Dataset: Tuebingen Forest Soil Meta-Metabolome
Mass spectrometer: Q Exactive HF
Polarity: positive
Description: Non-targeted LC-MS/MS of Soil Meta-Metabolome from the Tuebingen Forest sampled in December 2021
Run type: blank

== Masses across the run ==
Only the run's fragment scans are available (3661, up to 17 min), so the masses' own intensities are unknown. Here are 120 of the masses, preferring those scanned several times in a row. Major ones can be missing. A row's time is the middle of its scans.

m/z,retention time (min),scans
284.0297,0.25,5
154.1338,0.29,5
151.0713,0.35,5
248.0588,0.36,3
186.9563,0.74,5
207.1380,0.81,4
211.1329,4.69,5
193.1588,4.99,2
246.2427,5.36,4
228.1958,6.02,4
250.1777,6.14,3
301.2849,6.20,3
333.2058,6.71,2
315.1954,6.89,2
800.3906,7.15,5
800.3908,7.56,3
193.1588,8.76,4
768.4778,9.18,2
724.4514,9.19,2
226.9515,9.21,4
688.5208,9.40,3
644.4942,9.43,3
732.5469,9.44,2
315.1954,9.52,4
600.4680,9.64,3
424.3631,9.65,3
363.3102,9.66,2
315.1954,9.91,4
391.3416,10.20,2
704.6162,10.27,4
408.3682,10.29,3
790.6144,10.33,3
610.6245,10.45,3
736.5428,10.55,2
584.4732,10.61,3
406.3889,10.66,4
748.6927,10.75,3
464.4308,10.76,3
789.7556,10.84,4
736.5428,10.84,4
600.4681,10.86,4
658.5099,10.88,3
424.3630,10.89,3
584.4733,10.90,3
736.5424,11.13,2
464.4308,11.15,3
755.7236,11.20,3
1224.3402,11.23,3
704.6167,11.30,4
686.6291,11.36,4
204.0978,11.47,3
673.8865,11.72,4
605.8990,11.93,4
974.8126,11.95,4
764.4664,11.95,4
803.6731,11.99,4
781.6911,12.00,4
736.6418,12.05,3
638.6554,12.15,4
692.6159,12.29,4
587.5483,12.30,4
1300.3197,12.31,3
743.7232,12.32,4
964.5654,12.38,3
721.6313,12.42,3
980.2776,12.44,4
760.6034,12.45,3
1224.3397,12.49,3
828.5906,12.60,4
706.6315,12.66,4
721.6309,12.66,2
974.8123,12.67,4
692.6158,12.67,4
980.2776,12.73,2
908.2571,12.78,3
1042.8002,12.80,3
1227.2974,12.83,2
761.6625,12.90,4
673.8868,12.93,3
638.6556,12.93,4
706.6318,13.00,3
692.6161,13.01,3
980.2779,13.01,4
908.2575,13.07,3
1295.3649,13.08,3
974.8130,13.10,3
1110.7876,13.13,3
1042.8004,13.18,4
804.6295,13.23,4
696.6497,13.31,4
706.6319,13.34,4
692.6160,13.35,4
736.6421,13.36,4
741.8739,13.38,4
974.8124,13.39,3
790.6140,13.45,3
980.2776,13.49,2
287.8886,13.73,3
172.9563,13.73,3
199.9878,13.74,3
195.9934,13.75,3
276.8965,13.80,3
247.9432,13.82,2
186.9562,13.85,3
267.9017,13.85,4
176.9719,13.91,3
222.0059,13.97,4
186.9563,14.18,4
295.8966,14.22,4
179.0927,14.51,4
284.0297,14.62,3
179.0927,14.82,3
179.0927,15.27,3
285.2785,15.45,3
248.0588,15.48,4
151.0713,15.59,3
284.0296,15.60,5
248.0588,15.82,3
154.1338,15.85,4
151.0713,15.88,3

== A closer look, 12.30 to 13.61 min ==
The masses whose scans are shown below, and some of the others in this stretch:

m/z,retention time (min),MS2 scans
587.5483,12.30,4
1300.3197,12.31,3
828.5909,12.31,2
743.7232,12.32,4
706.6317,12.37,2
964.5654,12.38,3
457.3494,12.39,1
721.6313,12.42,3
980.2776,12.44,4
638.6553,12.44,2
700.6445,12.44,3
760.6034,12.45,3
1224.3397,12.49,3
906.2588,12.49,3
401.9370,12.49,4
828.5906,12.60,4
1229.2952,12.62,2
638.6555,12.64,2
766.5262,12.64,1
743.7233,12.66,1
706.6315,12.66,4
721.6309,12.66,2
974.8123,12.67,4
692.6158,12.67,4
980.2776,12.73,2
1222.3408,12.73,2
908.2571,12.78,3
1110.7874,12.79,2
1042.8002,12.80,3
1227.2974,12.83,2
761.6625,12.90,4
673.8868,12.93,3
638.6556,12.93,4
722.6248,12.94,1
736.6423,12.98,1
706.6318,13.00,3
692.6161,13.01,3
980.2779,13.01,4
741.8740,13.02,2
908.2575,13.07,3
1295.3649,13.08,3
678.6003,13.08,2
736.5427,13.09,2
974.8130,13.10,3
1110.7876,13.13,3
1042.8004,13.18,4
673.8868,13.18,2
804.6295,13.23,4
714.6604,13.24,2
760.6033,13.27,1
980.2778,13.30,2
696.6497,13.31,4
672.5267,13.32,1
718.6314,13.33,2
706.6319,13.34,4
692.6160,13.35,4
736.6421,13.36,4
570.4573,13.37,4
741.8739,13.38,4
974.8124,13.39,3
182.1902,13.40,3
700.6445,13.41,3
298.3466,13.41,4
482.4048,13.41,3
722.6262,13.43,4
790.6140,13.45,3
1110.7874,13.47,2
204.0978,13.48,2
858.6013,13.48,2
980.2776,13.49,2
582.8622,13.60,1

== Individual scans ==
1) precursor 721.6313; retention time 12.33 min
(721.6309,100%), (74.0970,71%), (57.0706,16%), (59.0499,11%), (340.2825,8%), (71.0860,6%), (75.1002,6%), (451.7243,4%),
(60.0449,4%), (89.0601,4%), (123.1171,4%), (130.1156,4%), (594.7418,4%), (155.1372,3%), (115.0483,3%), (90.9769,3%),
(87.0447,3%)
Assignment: Low-mass fragments fit 123.1171 C9H15+, 89.0601 C4H9O2+, 74.0970 C4H12N+, 71.0860 C5H11+, 60.0449 C2H6NO+. No confident formula. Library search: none.

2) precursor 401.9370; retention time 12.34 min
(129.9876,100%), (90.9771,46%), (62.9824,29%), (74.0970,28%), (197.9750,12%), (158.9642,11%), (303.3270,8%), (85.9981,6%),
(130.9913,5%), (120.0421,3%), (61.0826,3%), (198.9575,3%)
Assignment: Reads as inorganic or metal-containing ion. Estimated probability 0.80.

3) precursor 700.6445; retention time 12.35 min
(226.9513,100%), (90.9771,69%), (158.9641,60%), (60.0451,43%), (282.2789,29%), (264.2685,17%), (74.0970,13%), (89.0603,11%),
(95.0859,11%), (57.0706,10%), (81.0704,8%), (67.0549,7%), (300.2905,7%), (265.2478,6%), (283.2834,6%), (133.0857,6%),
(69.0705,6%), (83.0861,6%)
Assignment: Tentative composition C42H86NO6+. Another ion of the same compound would help confirm this. Some main peaks are unassigned, so the spectrum may be mixed.

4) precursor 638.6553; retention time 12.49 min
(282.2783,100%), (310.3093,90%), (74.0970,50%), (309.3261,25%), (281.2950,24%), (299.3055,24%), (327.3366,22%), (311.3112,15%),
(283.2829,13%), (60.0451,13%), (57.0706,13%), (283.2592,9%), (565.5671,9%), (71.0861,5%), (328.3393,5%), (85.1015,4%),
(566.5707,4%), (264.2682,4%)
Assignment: Low-mass fragments fit 74.0970 C4H12N+, 71.0861 C5H11+. No confident formula. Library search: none.

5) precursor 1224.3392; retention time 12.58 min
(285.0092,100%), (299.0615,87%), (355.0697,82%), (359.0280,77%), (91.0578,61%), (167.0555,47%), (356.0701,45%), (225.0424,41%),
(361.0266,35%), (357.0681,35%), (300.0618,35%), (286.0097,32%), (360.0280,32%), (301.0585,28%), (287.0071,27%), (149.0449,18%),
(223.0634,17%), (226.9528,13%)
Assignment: Reads as siloxane background ion. Estimated probability 0.95.

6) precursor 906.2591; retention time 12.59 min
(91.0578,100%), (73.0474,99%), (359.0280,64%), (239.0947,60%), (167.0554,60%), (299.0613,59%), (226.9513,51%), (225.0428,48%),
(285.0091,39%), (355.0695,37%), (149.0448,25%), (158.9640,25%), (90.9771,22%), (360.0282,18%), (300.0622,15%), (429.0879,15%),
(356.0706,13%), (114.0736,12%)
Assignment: Reads as siloxane background ion. Estimated probability 0.95.

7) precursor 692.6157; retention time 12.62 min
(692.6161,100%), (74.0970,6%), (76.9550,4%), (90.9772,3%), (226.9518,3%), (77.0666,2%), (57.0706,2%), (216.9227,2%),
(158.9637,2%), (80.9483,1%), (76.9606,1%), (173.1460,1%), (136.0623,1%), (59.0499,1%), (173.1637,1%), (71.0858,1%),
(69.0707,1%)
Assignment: Composition C41H83NNaO5+; not identified further. Another ion of the same compound would help confirm this.

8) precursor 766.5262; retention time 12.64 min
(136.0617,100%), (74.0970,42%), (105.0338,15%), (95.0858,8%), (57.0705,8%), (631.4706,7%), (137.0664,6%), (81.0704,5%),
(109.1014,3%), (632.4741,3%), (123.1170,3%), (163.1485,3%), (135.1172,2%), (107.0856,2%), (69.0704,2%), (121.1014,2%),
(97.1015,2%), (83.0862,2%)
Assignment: Low-mass fragments fit 136.0617 C5H6N5+, 95.0858 C7H11+, 74.0970 C4H12N+, 57.0705 C4H9+. No confident formula. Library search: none.

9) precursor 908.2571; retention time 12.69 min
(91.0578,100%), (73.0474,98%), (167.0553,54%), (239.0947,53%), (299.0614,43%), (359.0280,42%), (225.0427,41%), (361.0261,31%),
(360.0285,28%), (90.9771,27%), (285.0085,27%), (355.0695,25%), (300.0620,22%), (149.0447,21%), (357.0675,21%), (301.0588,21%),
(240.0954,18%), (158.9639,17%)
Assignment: Low-mass fragments fit 149.0447 C5H9O5+. No confident formula. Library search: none.

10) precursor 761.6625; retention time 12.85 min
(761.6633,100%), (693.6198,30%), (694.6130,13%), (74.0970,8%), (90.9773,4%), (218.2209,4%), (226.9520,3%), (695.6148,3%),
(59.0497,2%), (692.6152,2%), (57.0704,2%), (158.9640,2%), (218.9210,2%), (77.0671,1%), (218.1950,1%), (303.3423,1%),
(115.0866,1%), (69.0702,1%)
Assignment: Low-mass fragments fit 74.0970 C4H12N+, 59.0497 C3H7O+, 57.0704 C4H9+. No confident formula. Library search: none.

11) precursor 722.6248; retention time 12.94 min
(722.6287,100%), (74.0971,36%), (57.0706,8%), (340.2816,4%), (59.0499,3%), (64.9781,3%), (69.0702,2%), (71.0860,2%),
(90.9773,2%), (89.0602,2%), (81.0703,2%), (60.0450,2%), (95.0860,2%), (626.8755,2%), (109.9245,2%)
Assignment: Tentative composition C42H85NNaO6+. Estimated probability 0.53.
Annotated peaks: 57.0706 C4H9+ | 59.0499 C3H7O+ | 60.0450 C2H6NO+ | 69.0702 C5H9+ | 71.0860 C5H11+ | 74.0971 C4H12N+ | 81.0703 C6H9+ | 95.0860 C7H11+ | 722.6287 C42H85NNaO6+ precursor

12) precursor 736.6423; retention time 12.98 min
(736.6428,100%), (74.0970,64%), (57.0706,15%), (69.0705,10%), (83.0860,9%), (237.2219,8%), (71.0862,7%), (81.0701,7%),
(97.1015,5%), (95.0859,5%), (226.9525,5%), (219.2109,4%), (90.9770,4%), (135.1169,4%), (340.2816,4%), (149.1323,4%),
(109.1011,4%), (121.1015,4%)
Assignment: A weak lead: Cer 43:0;O5, C43H87NO6, [M+Na]+. Another ion of the same compound would help confirm this. Estimated probability 0.73.
Annotated peaks: 57.0706 C4H9+ | 69.0705 C5H9+ | 71.0862 C5H11+ | 74.0970 C4H12N+ | 81.0701 C6H9+ | 83.0860 C6H11+ | 95.0859 C7H11+ | 97.1015 C7H13+ | 109.1011 C8H13+ | 121.1015 C9H13+ | 135.1169 C10H15+ | 149.1323 C11H17+ | 219.2109 C16H27+ | 237.2219 C16H29O+ | 736.6428 C43H87NNaO6+ precursor

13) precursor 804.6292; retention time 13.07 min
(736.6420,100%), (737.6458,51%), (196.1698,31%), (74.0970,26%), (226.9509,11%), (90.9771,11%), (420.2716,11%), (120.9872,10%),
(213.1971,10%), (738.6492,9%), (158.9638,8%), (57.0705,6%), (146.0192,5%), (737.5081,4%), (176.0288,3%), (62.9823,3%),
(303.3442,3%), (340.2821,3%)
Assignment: Low-mass fragments fit 74.0970 C4H12N+, 57.0705 C4H9+. No confident formula. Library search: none.

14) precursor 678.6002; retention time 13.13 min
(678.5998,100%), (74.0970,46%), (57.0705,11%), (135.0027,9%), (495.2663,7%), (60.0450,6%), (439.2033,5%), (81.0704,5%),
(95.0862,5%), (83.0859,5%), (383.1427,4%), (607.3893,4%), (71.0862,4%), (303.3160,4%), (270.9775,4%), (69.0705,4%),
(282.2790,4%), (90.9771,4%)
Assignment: Probably Cer 40:0;O4, C40H81NO5, as [M+Na]+. Another ion of the same compound would help confirm this. Estimated probability 0.87.
Annotated peaks: 57.0705 C4H9+ | 60.0450 C2H6NO+ | 69.0705 C5H9+ | 71.0862 C5H11+ | 74.0970 C4H12N+ | 81.0704 C6H9+ | 83.0859 C6H11+ | 95.0862 C7H11+ | 282.2790 C18H36NO+ | 678.5998 C40H81NNaO5+ precursor

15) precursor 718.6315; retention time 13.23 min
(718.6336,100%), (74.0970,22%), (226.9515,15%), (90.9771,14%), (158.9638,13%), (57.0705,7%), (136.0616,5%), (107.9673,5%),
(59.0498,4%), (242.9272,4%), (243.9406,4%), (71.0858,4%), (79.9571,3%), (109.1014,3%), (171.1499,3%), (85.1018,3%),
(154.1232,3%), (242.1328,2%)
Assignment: Tentative composition C43H85NNaO5+. Another ion of the same compound would help confirm this.

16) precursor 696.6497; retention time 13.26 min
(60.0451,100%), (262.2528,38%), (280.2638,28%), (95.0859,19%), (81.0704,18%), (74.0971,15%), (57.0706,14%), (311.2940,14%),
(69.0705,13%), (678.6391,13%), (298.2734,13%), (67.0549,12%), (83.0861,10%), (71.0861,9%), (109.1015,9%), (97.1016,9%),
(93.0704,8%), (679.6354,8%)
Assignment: Likely formula C43H85NO5 ([M+H]+, ion C43H86NO5+). Estimated probability 0.86.
Annotated peaks: 57.0706 C4H9+ | 60.0451 C2H6NO+ | 67.0549 C5H7+ | 69.0705 C5H9+ | 71.0861 C5H11+ | 74.0971 C4H12N+ | 81.0704 C6H9+ | 83.0861 C6H11+ | 93.0704 C7H9+ | 95.0859 C7H11+ | 97.1016 C7H13+ | 109.1015 C8H13+ | 262.2528 C18H32N+ | 280.2638 C18H34NO+

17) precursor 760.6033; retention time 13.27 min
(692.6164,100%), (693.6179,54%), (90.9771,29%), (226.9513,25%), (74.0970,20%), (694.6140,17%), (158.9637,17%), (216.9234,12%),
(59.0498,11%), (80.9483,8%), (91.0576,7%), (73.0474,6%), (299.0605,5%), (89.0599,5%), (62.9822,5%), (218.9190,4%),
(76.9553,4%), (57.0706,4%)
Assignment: Low-mass fragments fit 89.0599 C4H9O2+, 74.0970 C4H12N+, 59.0498 C3H7O+. No confident formula. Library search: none.

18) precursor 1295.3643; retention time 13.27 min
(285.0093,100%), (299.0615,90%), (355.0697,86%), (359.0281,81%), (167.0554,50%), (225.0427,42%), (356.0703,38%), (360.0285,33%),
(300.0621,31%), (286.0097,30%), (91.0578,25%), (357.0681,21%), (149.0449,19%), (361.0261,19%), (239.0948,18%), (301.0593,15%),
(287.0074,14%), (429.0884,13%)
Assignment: Reads as siloxane background ion. Estimated probability 0.95.

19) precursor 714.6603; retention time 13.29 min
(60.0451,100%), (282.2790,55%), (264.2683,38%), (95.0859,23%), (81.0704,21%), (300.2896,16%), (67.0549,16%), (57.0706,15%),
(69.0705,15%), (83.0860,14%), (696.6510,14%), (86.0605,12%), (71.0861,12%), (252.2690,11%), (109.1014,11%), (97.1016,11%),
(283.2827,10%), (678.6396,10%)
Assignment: A weak lead: Cer 43:0;O5, C43H87NO6, [M+H]+. Estimated probability 0.80.
Annotated peaks: 57.0706 C4H9+ | 60.0451 C2H6NO+ | 67.0549 C5H7+ | 69.0705 C5H9+ | 71.0861 C5H11+ | 81.0704 C6H9+ | 83.0860 C6H11+ | 86.0605 C4H8NO+ | 95.0859 C7H11+ | 97.1016 C7H13+ | 109.1014 C8H13+ | 252.2690 C17H34N+ | 264.2683 C18H34N+ | 282.2790 C18H36NO+ | 300.2896 C18H38NO2+ | 678.6396 C43H84NO4+ | 696.6510 C43H86NO5+

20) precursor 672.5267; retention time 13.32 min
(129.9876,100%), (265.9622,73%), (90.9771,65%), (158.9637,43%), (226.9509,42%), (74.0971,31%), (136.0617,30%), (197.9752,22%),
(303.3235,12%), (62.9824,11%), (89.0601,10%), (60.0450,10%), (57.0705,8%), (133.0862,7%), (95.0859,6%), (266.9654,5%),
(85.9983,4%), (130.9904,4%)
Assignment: Low-mass fragments fit 136.0617 C5H6N5+, 133.0862 C6H13O3+, 95.0859 C7H11+, 89.0601 C4H9O2+, 74.0971 C4H12N+. No confident formula. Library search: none.

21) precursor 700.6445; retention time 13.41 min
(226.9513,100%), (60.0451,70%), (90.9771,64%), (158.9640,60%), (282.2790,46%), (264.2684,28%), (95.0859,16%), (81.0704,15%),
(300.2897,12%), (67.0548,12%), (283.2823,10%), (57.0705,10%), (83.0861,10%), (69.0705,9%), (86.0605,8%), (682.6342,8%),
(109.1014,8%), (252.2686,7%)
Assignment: Composition C42H86NO6+; not identified further. Another ion of the same compound would help confirm this. Some main peaks are unassigned, so the spectrum may be mixed.

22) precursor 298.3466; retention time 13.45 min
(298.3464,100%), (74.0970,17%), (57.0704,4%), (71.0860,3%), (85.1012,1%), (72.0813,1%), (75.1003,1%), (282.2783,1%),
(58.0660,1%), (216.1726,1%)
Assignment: Composition C20H44N+; not identified further. Estimated probability 1.00. Likely class: Organonitrogen compounds.
Annotated peaks: 57.0704 C4H9+ | 71.0860 C5H11+ | 72.0813 C4H10N+ | 74.0970 C4H12N+ | 85.1012 C6H13+ | 298.3464 C20H44N+ precursor

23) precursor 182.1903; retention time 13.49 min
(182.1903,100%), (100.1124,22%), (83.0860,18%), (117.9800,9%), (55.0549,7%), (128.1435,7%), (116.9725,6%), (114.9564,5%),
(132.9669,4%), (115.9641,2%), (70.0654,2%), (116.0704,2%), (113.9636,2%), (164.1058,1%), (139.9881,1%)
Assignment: Composition C12H24N+; not identified further. Estimated probability 1.00.
Annotated peaks: 55.0549 C4H7+ | 70.0654 C4H8N+ | 83.0860 C6H11+ | 100.1124 C6H14N+ | 128.1435 C8H18N+ | 182.1903 C12H24N+ precursor

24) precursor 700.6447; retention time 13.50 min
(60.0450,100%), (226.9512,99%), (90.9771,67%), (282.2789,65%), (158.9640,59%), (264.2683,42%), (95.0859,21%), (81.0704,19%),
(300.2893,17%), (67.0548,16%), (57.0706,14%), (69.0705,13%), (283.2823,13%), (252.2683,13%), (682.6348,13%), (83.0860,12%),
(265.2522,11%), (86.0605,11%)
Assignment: Composition C42H86NO6+; not identified further. Another ion of the same compound would help confirm this. Estimated probability 0.94.
Annotated peaks: 57.0706 C4H9+ | 60.0450 C2H6NO+ | 67.0548 C5H7+ | 69.0705 C5H9+ | 81.0704 C6H9+ | 83.0860 C6H11+ | 86.0605 C4H8NO+ | 95.0859 C7H11+ | 252.2683 C17H34N+ | 264.2683 C18H34N+ | 282.2789 C18H36NO+ | 682.6348 C42H84NO5+

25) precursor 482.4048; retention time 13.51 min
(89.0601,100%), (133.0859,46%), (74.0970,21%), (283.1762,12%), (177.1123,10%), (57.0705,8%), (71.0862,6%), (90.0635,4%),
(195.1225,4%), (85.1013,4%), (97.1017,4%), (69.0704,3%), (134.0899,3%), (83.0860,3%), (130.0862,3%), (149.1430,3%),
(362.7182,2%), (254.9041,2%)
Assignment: Composition C25H56NO7+; not identified further. Estimated probability 0.95. Likely class: Organooxygen compounds.
Annotated peaks: 57.0705 C4H9+ | 71.0862 C5H11+ | 85.1013 C6H13+ | 195.1225 C8H19O5+ | 283.1762 C12H27O7+

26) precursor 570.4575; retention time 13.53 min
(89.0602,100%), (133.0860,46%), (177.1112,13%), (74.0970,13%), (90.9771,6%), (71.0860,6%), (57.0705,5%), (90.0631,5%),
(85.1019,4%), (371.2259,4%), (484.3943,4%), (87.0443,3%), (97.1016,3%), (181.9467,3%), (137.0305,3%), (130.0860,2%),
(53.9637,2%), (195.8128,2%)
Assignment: Likely formula C29H60O9 ([M+NH4]+, ion C29H64NO9+). Estimated probability 0.93.
Annotated peaks: 57.0705 C4H9+ | 71.0860 C5H11+ | 85.1019 C6H13+ | 89.0602 C4H9O2+ | 133.0860 C6H13O3+
Ranked candidates for C29H60O9 [M+NH4]+: CCCCCCCCCCCC(C)OCCOCCOCCOCCOCCOCCOCCOCCO, p=26% | CCCCCCCCCCCCCOCCOCCOCCOCCOCCOCCOCCOCCO, p=14% | CCCCCCCCCCC(CC)OCCOCCOCCOCCOCCOCCOCCOCCO (in silico), p=4% | CCCCCCC(CCCCCC)OCCOCCOCCOCCOCCOCCOCCOCCO (in silico), p=3% | not listed, p=53%

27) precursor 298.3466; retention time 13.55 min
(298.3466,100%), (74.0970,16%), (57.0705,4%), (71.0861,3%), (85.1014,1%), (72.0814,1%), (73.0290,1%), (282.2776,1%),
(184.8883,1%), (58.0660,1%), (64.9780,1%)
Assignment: Composition C20H44N+; not identified further. Estimated probability 1.00. Likely class: Organonitrogen compounds.
Annotated peaks: 57.0705 C4H9+ | 71.0861 C5H11+ | 72.0814 C4H10N+ | 74.0970 C4H12N+ | 85.1014 C6H13+ | 298.3466 C20H44N+ precursor

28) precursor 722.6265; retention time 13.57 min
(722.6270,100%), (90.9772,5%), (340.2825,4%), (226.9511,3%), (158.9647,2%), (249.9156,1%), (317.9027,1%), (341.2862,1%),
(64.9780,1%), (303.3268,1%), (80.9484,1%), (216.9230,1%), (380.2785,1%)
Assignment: Tentative composition C42H85NNaO6+. Another ion of the same compound would help confirm this.

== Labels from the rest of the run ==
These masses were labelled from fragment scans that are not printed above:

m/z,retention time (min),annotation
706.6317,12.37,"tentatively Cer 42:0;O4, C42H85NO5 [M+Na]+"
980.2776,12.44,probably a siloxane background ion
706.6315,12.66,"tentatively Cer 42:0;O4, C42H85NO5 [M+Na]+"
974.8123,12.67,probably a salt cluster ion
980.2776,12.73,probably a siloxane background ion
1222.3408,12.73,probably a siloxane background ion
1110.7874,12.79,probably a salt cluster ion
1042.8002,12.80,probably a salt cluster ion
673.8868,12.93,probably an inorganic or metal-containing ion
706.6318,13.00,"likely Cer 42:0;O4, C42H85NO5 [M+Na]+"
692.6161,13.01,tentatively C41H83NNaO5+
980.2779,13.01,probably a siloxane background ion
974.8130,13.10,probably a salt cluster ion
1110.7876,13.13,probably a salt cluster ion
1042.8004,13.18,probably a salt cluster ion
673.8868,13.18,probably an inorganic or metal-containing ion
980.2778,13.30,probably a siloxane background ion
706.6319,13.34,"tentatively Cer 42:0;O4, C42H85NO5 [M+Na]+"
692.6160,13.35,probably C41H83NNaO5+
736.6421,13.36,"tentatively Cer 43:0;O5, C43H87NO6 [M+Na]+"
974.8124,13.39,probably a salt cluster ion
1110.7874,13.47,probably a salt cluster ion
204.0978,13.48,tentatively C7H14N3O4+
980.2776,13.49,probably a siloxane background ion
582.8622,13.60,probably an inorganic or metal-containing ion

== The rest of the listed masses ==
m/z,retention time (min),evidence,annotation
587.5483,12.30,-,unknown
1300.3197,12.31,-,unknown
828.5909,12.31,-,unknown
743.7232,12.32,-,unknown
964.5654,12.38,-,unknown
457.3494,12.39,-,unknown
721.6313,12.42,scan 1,unknown
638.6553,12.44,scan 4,unknown
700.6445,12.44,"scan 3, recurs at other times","tentatively C42H86NO6+ (the spectrum may be mixed) (perhaps background, or a peak's tail)"
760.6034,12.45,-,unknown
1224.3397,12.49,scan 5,probably a siloxane background ion
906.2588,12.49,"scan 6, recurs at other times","probably a siloxane background ion (perhaps background, or a peak's tail)"
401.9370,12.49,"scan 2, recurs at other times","probably an inorganic or metal-containing ion (perhaps background, or a peak's tail)"
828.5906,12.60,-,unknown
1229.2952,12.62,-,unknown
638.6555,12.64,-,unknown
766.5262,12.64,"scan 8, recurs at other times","unknown (perhaps background, or a peak's tail)"
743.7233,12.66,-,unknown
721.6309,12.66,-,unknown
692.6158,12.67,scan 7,probably C41H83NNaO5+
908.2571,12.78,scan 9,unknown
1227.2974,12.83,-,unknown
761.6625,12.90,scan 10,unknown
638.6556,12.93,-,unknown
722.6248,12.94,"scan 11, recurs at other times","tentatively C42H85NNaO6+ (perhaps background, or a peak's tail)"
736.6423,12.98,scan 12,"tentatively Cer 43:0;O5, C43H87NO6 [M+Na]+"
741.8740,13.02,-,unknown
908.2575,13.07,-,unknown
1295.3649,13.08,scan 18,probably a siloxane background ion
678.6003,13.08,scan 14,"likely Cer 40:0;O4, C40H81NO5 [M+Na]+"
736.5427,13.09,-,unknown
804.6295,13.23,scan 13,unknown
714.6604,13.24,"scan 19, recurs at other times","tentatively Cer 43:0;O5, C43H87NO6 [M+H]+ (perhaps background, or a peak's tail)"
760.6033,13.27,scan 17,unknown
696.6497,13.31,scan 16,probably C43H85NO5 [M+H]+
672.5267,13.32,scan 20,unknown
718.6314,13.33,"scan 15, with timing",probably [M+Na]+ of the molecule that gives 696.6497 (C43H85NO5)
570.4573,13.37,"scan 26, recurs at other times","probably C29H60O9 [M+NH4]+ (perhaps background, or a peak's tail)"
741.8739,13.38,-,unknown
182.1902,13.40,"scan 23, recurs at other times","C12H24N+ (perhaps background, or a peak's tail)"
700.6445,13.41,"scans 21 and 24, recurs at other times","probably C42H86NO6+ (the spectrum may be mixed) (perhaps background, or a peak's tail)"
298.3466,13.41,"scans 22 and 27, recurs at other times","C20H44N+ (perhaps background, or a peak's tail)"
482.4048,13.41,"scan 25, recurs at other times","C25H56NO7+ (perhaps background, or a peak's tail)"
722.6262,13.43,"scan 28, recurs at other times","tentatively C42H85NNaO6+ (perhaps background, or a peak's tail)"
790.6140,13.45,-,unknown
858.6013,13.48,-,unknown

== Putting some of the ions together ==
- At 13.31 min, 2 masses probably come from one molecule, C43H85NO5: 696.6497 [M+H]+ and 718.6314 [M+Na]+.